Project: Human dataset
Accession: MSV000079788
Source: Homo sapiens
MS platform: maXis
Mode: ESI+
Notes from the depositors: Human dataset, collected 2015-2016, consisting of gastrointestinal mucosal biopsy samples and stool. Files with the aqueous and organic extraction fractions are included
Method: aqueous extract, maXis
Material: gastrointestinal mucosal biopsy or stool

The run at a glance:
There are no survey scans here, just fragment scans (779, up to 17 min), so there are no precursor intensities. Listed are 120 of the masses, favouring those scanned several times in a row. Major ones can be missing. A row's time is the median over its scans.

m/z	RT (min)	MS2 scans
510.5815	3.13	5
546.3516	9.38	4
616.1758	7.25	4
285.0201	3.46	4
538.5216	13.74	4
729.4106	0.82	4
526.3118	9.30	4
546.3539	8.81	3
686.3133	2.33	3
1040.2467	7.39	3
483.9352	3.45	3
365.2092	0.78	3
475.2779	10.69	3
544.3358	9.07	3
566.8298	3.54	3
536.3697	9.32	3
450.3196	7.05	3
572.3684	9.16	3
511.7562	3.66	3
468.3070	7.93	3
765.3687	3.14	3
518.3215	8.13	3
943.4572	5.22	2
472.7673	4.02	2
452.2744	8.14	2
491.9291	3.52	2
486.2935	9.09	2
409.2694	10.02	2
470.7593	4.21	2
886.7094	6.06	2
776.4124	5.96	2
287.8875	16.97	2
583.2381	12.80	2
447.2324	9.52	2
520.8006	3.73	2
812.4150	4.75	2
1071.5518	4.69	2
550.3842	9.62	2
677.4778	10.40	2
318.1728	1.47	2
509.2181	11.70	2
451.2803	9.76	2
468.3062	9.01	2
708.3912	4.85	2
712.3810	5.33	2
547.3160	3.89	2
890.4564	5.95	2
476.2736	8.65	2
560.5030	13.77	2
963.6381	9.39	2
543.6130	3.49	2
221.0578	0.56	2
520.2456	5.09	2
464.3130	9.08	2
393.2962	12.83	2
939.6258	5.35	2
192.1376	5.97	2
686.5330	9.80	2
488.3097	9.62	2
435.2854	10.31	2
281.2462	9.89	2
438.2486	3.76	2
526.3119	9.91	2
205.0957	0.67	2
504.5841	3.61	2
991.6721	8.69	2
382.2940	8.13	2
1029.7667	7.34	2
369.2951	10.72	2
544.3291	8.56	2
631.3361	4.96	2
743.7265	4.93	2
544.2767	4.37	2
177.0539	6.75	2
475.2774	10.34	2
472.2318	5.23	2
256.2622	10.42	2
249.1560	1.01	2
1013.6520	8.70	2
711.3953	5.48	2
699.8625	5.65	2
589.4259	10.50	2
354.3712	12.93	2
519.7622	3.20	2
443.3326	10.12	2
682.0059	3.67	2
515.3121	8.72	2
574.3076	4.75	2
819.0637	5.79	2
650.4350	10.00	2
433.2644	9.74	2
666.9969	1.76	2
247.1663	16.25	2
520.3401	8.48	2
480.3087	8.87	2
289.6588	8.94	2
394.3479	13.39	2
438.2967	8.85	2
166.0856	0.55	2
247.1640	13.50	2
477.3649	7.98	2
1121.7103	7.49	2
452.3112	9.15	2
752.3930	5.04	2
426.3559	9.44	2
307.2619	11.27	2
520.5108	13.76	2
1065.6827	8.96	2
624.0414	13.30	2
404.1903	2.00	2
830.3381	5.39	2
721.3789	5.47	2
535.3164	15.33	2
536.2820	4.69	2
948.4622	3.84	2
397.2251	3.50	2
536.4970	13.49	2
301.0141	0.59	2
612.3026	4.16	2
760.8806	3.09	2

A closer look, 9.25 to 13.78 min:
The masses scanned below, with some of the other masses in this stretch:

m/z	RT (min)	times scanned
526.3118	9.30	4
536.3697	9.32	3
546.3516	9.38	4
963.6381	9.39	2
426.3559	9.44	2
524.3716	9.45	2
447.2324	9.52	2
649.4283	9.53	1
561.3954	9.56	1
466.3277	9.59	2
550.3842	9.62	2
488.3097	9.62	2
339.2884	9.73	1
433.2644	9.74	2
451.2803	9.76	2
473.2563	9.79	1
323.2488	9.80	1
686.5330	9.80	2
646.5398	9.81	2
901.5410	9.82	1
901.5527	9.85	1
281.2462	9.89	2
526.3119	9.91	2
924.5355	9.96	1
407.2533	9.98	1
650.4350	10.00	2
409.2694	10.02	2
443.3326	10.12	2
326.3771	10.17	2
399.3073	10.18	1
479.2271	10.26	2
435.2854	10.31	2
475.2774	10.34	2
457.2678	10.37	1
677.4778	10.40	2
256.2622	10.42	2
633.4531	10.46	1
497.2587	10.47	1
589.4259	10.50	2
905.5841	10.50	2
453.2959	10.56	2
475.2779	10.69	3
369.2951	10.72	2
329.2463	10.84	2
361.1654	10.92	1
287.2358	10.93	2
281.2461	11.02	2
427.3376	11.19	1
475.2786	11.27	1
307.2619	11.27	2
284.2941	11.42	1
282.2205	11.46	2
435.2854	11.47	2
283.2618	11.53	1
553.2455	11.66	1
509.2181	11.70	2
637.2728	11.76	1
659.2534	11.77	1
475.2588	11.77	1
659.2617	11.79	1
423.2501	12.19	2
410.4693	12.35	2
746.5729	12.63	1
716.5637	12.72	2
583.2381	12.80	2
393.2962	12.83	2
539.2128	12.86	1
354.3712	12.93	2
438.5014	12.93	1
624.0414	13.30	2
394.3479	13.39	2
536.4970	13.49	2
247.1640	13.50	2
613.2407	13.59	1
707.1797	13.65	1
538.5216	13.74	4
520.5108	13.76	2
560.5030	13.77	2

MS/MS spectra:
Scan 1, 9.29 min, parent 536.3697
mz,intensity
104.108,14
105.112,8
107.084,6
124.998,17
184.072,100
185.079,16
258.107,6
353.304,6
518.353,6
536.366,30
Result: Level 3: LPC 19:1 | C27H54NO7P | [M+H]+.
Peak assignments:
- 104.108: C5H14NO+
- 107.084: C8H11+
- 124.998: C2H6O4P+
- 184.072: C5H15NO4P+
- 185.079: C9H13O4+
- 258.107: C8H21NO6P+
- 353.304: C22H41O3+
- 536.366: precursor

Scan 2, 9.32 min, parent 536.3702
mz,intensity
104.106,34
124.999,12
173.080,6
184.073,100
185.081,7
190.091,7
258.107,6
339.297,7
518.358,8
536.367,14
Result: LPC 19:1, C27H54NO7P, [M+H]+; lysophosphatidylcholine by its class-specific fragments.
Peak assignments:
- 104.106: C5H14NO+
- 124.999: C2H6O4P+
- 173.080: C8H13O4+
- 184.073: C5H15NO4P+
- 185.081: C9H13O4+
- 518.358: C27H53NO6P+
- 536.367: precursor

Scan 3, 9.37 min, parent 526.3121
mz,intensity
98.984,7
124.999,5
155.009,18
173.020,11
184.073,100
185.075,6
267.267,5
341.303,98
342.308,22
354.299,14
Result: Lipid LPS 18:0 (C24H48NO9P, [M+H]+); chains and positions are not fixed. (p = 0.94).
Peak assignments:
- 98.984: H4O4P+
- 124.999: C2H6O4P+
- 155.009: C3H8O5P+
- 173.020: C3H10O6P+
- 184.073: C5H15NO4P+
- 267.267: C18H35O+
- 341.303: C21H41O3+
- 354.299: C21H40NO3+

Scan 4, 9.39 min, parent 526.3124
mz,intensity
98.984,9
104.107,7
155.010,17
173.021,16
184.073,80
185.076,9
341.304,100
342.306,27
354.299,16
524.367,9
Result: Lipid LPS 18:0 (C24H48NO9P, [M+H]+); chains and positions are not fixed. (p = 0.94).
Peak assignments:
- 98.984: H4O4P+
- 104.107: C5H14NO+
- 155.010: C3H8O5P+
- 173.021: C3H10O6P+
- 184.073: C5H15NO4P+
- 341.304: C21H41O3+
- 354.299: C21H40NO3+

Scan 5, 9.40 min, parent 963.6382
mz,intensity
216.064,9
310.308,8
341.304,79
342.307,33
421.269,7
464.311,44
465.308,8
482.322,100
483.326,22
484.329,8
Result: The ion is C46H97N2O14P2+. (p = 0.95). Class: Glycerophospholipids.
Peak assignments:
- 310.308: C20H40NO+

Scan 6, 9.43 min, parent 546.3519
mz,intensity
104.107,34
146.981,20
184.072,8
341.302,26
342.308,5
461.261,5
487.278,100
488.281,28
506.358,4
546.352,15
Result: Level 3: C26H54NO7P | [M+Na]+ | LPC 18:0 or isomer. The spectrum gives chain length, not branching or attachment site.
Peak assignments:
- 104.107: C5H14NO+
- 146.981: C2H5NaO4P+
- 341.302: C21H41O3+
- 487.278: C23H45NaO7P+
- 546.352: precursor

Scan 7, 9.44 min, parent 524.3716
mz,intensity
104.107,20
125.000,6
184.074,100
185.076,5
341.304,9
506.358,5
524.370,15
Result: Appears at about the same time as scan 6, and together they fit one molecule, C26H54NO7P, as [M+Na]+ there and [M+H]+ here. Fragments are those of a lysophosphatidylcholine. Mass fits LPC 18:0, C26H54NO7P, as [M+H]+.
Peak assignments:
- 104.107: C5H14NO+
- 125.000: C2H6O4P+
- 341.304: C21H41O3+
- 506.358: C26H53NO6P+
- 524.370: precursor

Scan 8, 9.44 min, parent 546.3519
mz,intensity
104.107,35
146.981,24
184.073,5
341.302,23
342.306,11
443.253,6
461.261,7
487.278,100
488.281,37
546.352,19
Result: Appears at about the same time as scan 7, and the two masses fit one molecule, C26H54NO7P, as [M+H]+ there and [M+Na]+ here. C26H54NO7P, [M+Na]+: LPC 18:0 or an isomer (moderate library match).
Peak assignments:
- 104.107: C5H14NO+
- 146.981: C2H5NaO4P+
- 341.302: C21H41O3+
- 443.253: C21H41NaO6P+
- 487.278: C23H45NaO7P+
- 546.352: precursor

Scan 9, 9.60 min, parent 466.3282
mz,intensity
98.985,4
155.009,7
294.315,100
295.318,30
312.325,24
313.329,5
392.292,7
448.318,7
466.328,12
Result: Likely formula C23H48NO6P ([M+H]+, ion C23H49NO6P+). (p = 0.98). Class: Glycerophospholipids.
Peak assignments:
- 155.009: C3H8O5P+
- 294.315: C20H40N+
- 312.325: C20H42NO+
- 392.292: C20H43NO4P+
- 448.318: C23H47NO5P+
- 466.328: precursor
Ranked candidates for C23H48NO6P [M+H]+:
- CCCCCCCCC=CCCCCCCCCNCCOP(=O)(O)OCC(O)CO (in silico) (0.09)
- other (0.91)

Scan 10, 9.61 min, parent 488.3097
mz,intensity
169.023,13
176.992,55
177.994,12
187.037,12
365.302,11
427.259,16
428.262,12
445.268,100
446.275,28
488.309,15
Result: Appears at about the same time as scan 9, and together they fit one molecule, C23H48NO6P, as [M+H]+ there and [M+Na]+ here. Tentatively the lipid LPE O-18:1 (C23H48NO6P, [M+Na]+). (p = 0.63).
Peak assignments:
- 176.992: C3H7NaO5P+
- 365.302: C21H42NaO3+
- 427.259: C21H41NaO5P+
- 445.268: C21H43NaO6P+
- 488.309: precursor

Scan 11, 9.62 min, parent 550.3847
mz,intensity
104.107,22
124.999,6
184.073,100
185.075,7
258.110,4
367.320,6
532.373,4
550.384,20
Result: LPC 20:1, C28H56NO7P, [M+H]+; lysophosphatidylcholine by its class-specific fragments.
Peak assignments:
- 104.107: C5H14NO+
- 124.999: C2H6O4P+
- 184.073: C5H15NO4P+
- 367.320: C23H43O3+
- 532.373: C28H55NO6P+
- 550.384: precursor

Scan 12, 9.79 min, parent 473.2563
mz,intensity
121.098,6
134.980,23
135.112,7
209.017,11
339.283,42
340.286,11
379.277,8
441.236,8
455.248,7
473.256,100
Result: Mass differences fit H2O to 455.248. Formula candidates: C19H38N4NaO8+ 0.08.

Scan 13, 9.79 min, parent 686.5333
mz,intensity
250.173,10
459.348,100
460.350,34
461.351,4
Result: Level 3: TG 39:6 | C42H68O6 | [M+NH4]+.
Peak assignments:
- 459.348: C29H47O4+

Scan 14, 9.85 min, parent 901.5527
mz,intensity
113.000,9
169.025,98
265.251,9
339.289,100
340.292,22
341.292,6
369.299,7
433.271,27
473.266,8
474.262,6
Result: Tentative composition C44H87O14P2+. Another ion of the same compound would help confirm this. (p = 0.71).
Peak assignments:
- 113.000: CH6O4P+
- 169.025: C4H10O5P+
- 265.251: C18H33O+
- 339.289: C21H39O3+
- 369.299: C22H41O4+

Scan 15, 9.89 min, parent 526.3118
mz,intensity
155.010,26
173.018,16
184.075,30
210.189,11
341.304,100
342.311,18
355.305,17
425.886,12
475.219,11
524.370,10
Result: Tentatively the lipid LPS 18:0 (C24H48NO9P, [M+H]+). (p = 0.61).
Peak assignments:
- 155.010: C3H8O5P+
- 341.304: C21H41O3+

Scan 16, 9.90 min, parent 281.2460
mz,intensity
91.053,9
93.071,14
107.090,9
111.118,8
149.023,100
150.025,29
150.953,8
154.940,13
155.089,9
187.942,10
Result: Tentative composition C18H33O2+. This scan alone may not settle the call. Much of the strong signal is not assigned to this ion.

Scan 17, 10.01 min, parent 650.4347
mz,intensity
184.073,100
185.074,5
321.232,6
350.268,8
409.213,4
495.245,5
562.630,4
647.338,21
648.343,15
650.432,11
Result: Tentatively the lipid PC 25:1;O (C33H64NO9P, [M+H]+). (p = 0.59).
Peak assignments:
- 184.073: C5H15NO4P+
- 350.268: C21H36NO3+
- 650.432: precursor

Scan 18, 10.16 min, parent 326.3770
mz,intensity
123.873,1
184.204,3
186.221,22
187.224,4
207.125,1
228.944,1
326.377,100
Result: Tentatively Didecyl-dimethylammonium, CCCCCCCCCC[N+](C)(C)CCCCCCCCCC or a related isomer (C22H48N, [M]+). (p = 0.58). Class: Organonitrogen compounds.
Peak assignments:
- 184.204: C12H26N+
- 186.221: C12H28N+
- 326.377: precursor

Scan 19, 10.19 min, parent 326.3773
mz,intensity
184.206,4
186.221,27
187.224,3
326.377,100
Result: [M]+ of C22H48N: Didecyl-dimethylammonium, CCCCCCCCCC[N+](C)(C)CCCCCCCCCC, or an isomer much like it. (p = 0.95). Class: Organonitrogen compounds.
Peak assignments:
- 184.206: C12H26N+
- 186.221: C12H28N+
- 326.377: precursor
Ranked candidates for C22H48N [M]+:
- Didecyl-dimethylammonium, CCCCCCCCCC[N+](C)(C)CCCCCCCCCC (0.50)
- other (0.50)

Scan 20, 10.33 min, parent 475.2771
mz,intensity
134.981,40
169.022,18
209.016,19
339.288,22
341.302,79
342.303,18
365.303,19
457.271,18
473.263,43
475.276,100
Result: Tentatively CCCCCCCCCCCCCCCCCC(=O)OCC(O)COP(=O)(O)OC or a related isomer (C22H45O7P, [M+Na]+). (p = 0.69).
Peak assignments:
- 134.981: CH5NaO4P+
- 341.302: C21H41O3+
- 365.303: C21H42NaO3+
- 457.271: C22H43NaO6P+
- 475.276: precursor

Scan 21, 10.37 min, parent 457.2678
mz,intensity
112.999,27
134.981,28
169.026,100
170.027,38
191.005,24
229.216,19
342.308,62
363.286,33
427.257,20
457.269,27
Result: Tentative composition C22H43NaO6P+. Another ion of the same compound would help confirm this.

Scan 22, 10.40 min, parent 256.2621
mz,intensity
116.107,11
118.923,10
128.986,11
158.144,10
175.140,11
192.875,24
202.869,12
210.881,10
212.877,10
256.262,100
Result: Tentative composition C16H34NO+. This scan alone may not settle the call.

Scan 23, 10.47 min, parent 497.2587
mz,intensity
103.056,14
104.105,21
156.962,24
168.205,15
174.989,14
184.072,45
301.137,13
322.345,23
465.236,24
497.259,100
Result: Mass differences fit CH4O to 465.236. Low-mass fragments fit 104.105 C5H14NO+. Often a marker: 104.105 (choline); isomers are possible.

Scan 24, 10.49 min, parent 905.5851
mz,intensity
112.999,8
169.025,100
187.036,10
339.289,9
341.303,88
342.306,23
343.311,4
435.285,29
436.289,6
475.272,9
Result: The ion is C44H91O14P2+. (p = 0.92).
Peak assignments:
- 112.999: CH6O4P+
- 169.025: C4H10O5P+
- 187.036: C4H12O6P+
- 339.289: C21H39O3+
- 341.303: C21H41O3+

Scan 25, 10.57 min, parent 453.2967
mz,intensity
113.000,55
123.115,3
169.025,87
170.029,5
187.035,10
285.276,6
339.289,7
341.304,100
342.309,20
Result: Likely formula C22H45O7P ([M+H]+, ion C22H46O7P+). (p = 0.98). Class: Glycerophospholipids.
Peak assignments:
- 113.000: CH6O4P+
- 169.025: C4H10O5P+
- 187.035: C4H12O6P+
- 285.276: C18H37O2+
- 339.289: C21H39O3+
- 341.304: C21H41O3+
Ranked candidates for C22H45O7P [M+H]+:
- CCCCCCCCCCCCCCCCCC(=O)OCC(O)COP(=O)(O)OC (0.53)
- CCCCCCCCCCCCCCCCCC(=O)OC(CO)COP(=O)(O)OC (in silico) (0.03)
- other (0.44)

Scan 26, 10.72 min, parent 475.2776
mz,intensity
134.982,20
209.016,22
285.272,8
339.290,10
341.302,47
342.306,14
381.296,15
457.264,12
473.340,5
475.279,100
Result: Likely formula C22H45O7P ([M+Na]+, ion C22H45NaO7P+). (p = 0.79). Class: Glycerophospholipids.
Peak assignments:
- 134.982: CH5NaO4P+
- 341.302: C21H41O3+
- 381.296: C21H42NaO4+
- 457.264: C22H43NaO6P+
- 475.279: precursor
Ranked candidates for C22H45O7P [M+Na]+:
- CCCCCCCCCCCCCCCCCC(=O)OCC(O)COP(=O)(O)OC (0.44)
- other (0.56)

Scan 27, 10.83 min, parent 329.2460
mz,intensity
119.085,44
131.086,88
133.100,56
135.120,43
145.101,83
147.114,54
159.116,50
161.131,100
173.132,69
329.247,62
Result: The ion is C22H33O2+. This scan alone may not settle the call. (p = 0.98).
Peak assignments:
- 119.085: C9H11+
- 131.086: C10H11+
- 133.100: C10H13+
- 145.101: C11H13+
- 159.116: C12H15+
- 161.131: C12H17+
- 173.132: C13H17+
- 329.247: precursor

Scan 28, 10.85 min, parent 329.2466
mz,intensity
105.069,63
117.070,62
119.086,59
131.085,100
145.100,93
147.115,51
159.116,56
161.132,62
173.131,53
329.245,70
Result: Tentative composition C22H33O2+. (p = 0.72).
Peak assignments:
- 105.069: C8H9+
- 117.070: C9H9+
- 119.086: C9H11+
- 131.085: C10H11+
- 145.100: C11H13+
- 147.115: C11H15+
- 159.116: C12H15+
- 161.132: C12H17+
- 173.131: C13H17+
- 329.245: precursor

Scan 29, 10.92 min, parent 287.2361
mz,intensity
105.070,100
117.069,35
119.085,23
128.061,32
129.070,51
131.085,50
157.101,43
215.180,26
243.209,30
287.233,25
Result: The ion is C20H31O+. (p = 1.00).
Peak assignments:
- 105.070: C8H9+
- 117.069: C9H9+
- 119.085: C9H11+
- 129.070: C10H9+
- 131.085: C10H11+
- 157.101: C12H13+
- 215.180: C16H23+
- 243.209: C18H27+

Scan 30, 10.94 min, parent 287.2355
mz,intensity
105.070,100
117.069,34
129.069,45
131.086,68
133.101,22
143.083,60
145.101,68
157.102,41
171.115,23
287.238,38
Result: Tentative composition C20H31O+. This scan alone may not settle the call. (p = 0.87).
Peak assignments:
- 105.070: C8H9+
- 117.069: C9H9+
- 129.069: C10H9+
- 131.086: C10H11+
- 133.101: C10H13+
- 145.101: C11H13+
- 157.102: C12H13+
- 171.115: C13H15+
- 287.238: precursor

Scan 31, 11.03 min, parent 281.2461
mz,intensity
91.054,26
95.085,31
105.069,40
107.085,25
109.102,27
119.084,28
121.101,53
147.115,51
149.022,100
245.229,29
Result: Likely formula C18H32O2 ([M+H]+, ion C18H33O2+). (p = 0.70). Class: Fatty Acyls.
Peak assignments:
- 91.054: C7H7+
- 95.085: C7H11+
- 105.069: C8H9+
- 107.085: C8H11+
- 109.102: C8H13+
- 119.084: C9H11+
- 121.101: C9H13+
- 147.115: C11H15+

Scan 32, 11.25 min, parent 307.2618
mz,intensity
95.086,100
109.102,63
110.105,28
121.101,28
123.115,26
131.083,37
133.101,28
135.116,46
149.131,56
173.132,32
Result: Tentatively the lipid FA 20:3 (C20H34O2, [M+H]+). (p = 0.56).
Peak assignments:
- 95.086: C7H11+
- 109.102: C8H13+
- 121.101: C9H13+
- 123.115: C9H15+
- 133.101: C10H13+
- 135.116: C10H15+
- 149.131: C11H17+

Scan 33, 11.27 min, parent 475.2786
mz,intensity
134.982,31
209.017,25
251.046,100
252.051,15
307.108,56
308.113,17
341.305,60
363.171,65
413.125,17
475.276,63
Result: Tentative composition C22H45NaO7P+. This scan alone may not settle the call.

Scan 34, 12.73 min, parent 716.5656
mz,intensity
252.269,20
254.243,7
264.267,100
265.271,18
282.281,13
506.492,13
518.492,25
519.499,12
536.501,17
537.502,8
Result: Likely formula C40H77NO9 ([M+H]+, ion C40H78NO9+). (p = 0.98).
Peak assignments:
- 252.269: C17H34N+
- 264.267: C18H34N+
- 282.281: C18H36NO+
- 506.492: C33H64NO2+
- 518.492: C34H64NO2+
- 536.501: C34H66NO3+

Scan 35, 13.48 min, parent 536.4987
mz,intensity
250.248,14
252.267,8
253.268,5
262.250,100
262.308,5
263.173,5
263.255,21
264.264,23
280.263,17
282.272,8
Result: Likely formula C34H65NO3 ([M+H]+, ion C34H66NO3+). (p = 0.93).
Peak assignments:
- 252.267: C17H34N+
- 262.250: C18H32N+
- 280.263: C18H34NO+

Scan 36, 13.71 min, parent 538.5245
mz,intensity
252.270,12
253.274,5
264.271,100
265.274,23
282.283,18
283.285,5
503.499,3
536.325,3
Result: [M+H]+ of C34H67NO3. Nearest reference: Cer 18:1;O2/16:0; the fit is partial. Belongs to ceramide.
Peak assignments:
- 252.270: C17H34N+
- 264.271: C18H34N+

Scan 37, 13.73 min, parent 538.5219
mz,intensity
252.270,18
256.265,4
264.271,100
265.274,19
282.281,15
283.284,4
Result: C34H67NO3, seen as [M+H]+: Cer 18:1;O2/16:0. (ceramide).
Peak assignments:
- 252.270: C17H34N+
- 256.265: C16H34NO+
- 264.271: C18H34N+
- 282.281: C18H36NO+

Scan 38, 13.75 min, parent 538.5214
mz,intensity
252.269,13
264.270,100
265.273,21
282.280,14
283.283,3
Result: ceramide; Cer 18:1;O2/16:0; C34H67NO3; [M+H]+.
Peak assignments:
- 252.269: C17H34N+
- 264.270: C18H34N+
- 282.280: C18H36NO+

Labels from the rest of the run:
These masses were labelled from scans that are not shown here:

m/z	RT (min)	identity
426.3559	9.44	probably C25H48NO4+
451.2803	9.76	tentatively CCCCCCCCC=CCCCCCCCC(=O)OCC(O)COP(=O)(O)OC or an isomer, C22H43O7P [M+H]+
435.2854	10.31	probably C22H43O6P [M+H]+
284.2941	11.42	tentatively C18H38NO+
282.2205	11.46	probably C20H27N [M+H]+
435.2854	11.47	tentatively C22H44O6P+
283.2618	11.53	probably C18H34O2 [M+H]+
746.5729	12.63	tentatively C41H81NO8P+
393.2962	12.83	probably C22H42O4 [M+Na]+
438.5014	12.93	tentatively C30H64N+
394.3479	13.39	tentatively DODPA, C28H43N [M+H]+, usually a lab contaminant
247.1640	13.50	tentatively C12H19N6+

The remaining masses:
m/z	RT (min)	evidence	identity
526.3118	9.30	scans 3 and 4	LPS 18:0, C24H48NO9P [M+H]+
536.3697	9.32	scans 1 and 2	LPC 19:1, C27H54NO7P [M+H]+
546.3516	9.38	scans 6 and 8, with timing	probably [M+Na]+ of the molecule that gives 524.3716 (LPC 18:0)
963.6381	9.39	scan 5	C46H97N2O14P2+
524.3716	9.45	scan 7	LPC 18:0, C26H54NO7P [M+H]+
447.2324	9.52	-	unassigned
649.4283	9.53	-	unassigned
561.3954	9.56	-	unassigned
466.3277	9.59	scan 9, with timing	probably [M+H]+ of the molecule that gives 488.3097 (tentatively LPE O-18:1)
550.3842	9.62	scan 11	LPC 20:1, C28H56NO7P [M+H]+
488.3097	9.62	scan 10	tentatively LPE O-18:1, C23H48NO6P [M+Na]+
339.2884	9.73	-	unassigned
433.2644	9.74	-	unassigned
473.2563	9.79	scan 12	unassigned
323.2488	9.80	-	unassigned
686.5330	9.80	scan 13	TG 39:6, C42H68O6 [M+NH4]+
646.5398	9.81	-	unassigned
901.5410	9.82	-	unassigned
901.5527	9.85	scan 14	tentatively C44H87O14P2+
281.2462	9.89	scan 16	tentatively C18H33O2+ (the spectrum may be mixed)
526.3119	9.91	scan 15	tentatively LPS 18:0, C24H48NO9P [M+H]+
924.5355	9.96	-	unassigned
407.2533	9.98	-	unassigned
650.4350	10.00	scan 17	tentatively PC 25:1;O, C33H64NO9P [M+H]+
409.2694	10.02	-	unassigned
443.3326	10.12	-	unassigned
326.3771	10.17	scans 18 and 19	Didecyl-dimethylammonium or an isomer, C22H48N [M]+, usually a lab contaminant
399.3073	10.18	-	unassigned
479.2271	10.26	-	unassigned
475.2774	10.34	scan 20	tentatively CCCCCCCCCCCCCCCCCC(=O)OCC(O)COP(=O)(O)OC or an isomer, C22H45O7P [M+Na]+
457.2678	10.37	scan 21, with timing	probably [M+Na]+ of the molecule that gives 435.2854 (C22H43O6P)
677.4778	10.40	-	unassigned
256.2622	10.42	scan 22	tentatively C16H34NO+
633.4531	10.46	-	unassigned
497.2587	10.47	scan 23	unassigned
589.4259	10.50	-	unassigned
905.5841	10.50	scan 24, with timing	probably [2M+H]+ of the molecule that gives 453.2959 (C22H45O7P)
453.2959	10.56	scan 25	probably C22H45O7P [M+H]+
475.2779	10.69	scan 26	probably C22H45O7P [M+Na]+
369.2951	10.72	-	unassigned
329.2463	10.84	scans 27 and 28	probably C22H33O2+
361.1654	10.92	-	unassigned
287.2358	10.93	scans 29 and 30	C20H31O+
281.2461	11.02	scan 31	probably C18H32O2 [M+H]+
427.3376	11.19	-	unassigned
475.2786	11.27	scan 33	tentatively C22H45NaO7P+
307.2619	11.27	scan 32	tentatively FA 20:3, C20H34O2 [M+H]+
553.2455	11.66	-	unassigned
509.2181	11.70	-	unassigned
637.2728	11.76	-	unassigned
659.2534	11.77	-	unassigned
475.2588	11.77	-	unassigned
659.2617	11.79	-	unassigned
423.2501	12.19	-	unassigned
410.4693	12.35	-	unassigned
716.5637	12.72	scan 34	probably C40H77NO9 [M+H]+
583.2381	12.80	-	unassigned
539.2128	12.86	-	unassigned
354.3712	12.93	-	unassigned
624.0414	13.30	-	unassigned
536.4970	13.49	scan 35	probably C34H65NO3 [M+H]+
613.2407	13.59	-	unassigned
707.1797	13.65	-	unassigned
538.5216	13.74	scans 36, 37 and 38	putatively Cer 18:1;O2/16:0, C34H67NO3 [M+H]+
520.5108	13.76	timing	probably [M+H-H2O]+ of the molecule that gives 538.5216 (putatively Cer 18:1;O2/16:0)
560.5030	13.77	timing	probably [M+Na]+ of the molecule that gives 538.5216 (putatively Cer 18:1;O2/16:0)

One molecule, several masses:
- At 9.45 min, 2 masses probably come from one molecule, LPC 18:0 (C26H54NO7P): 524.3716 [M+H]+ and 546.3516 [M+Na]+.
- At 9.62 min, 2 masses probably come from one molecule, tentatively LPE O-18:1 (C23H48NO6P): 488.3097 [M+Na]+ and 466.3277 [M+H]+.
- At 10.31 min, 2 masses probably come from one molecule, C22H43O6P: 435.2854 [M+H]+ and 457.2678 [M+Na]+.
- At 10.56 min, 2 masses probably come from one molecule, C22H45O7P: 453.2959 [M+H]+ and 905.5841 [2M+H]+.
- At 13.74 min, 3 masses probably come from one molecule, putatively Cer 18:1;O2/16:0 (C34H67NO3): 538.5216 [M+H]+, 560.5030 [M+Na]+ and 520.5108 [M+H-H2O]+.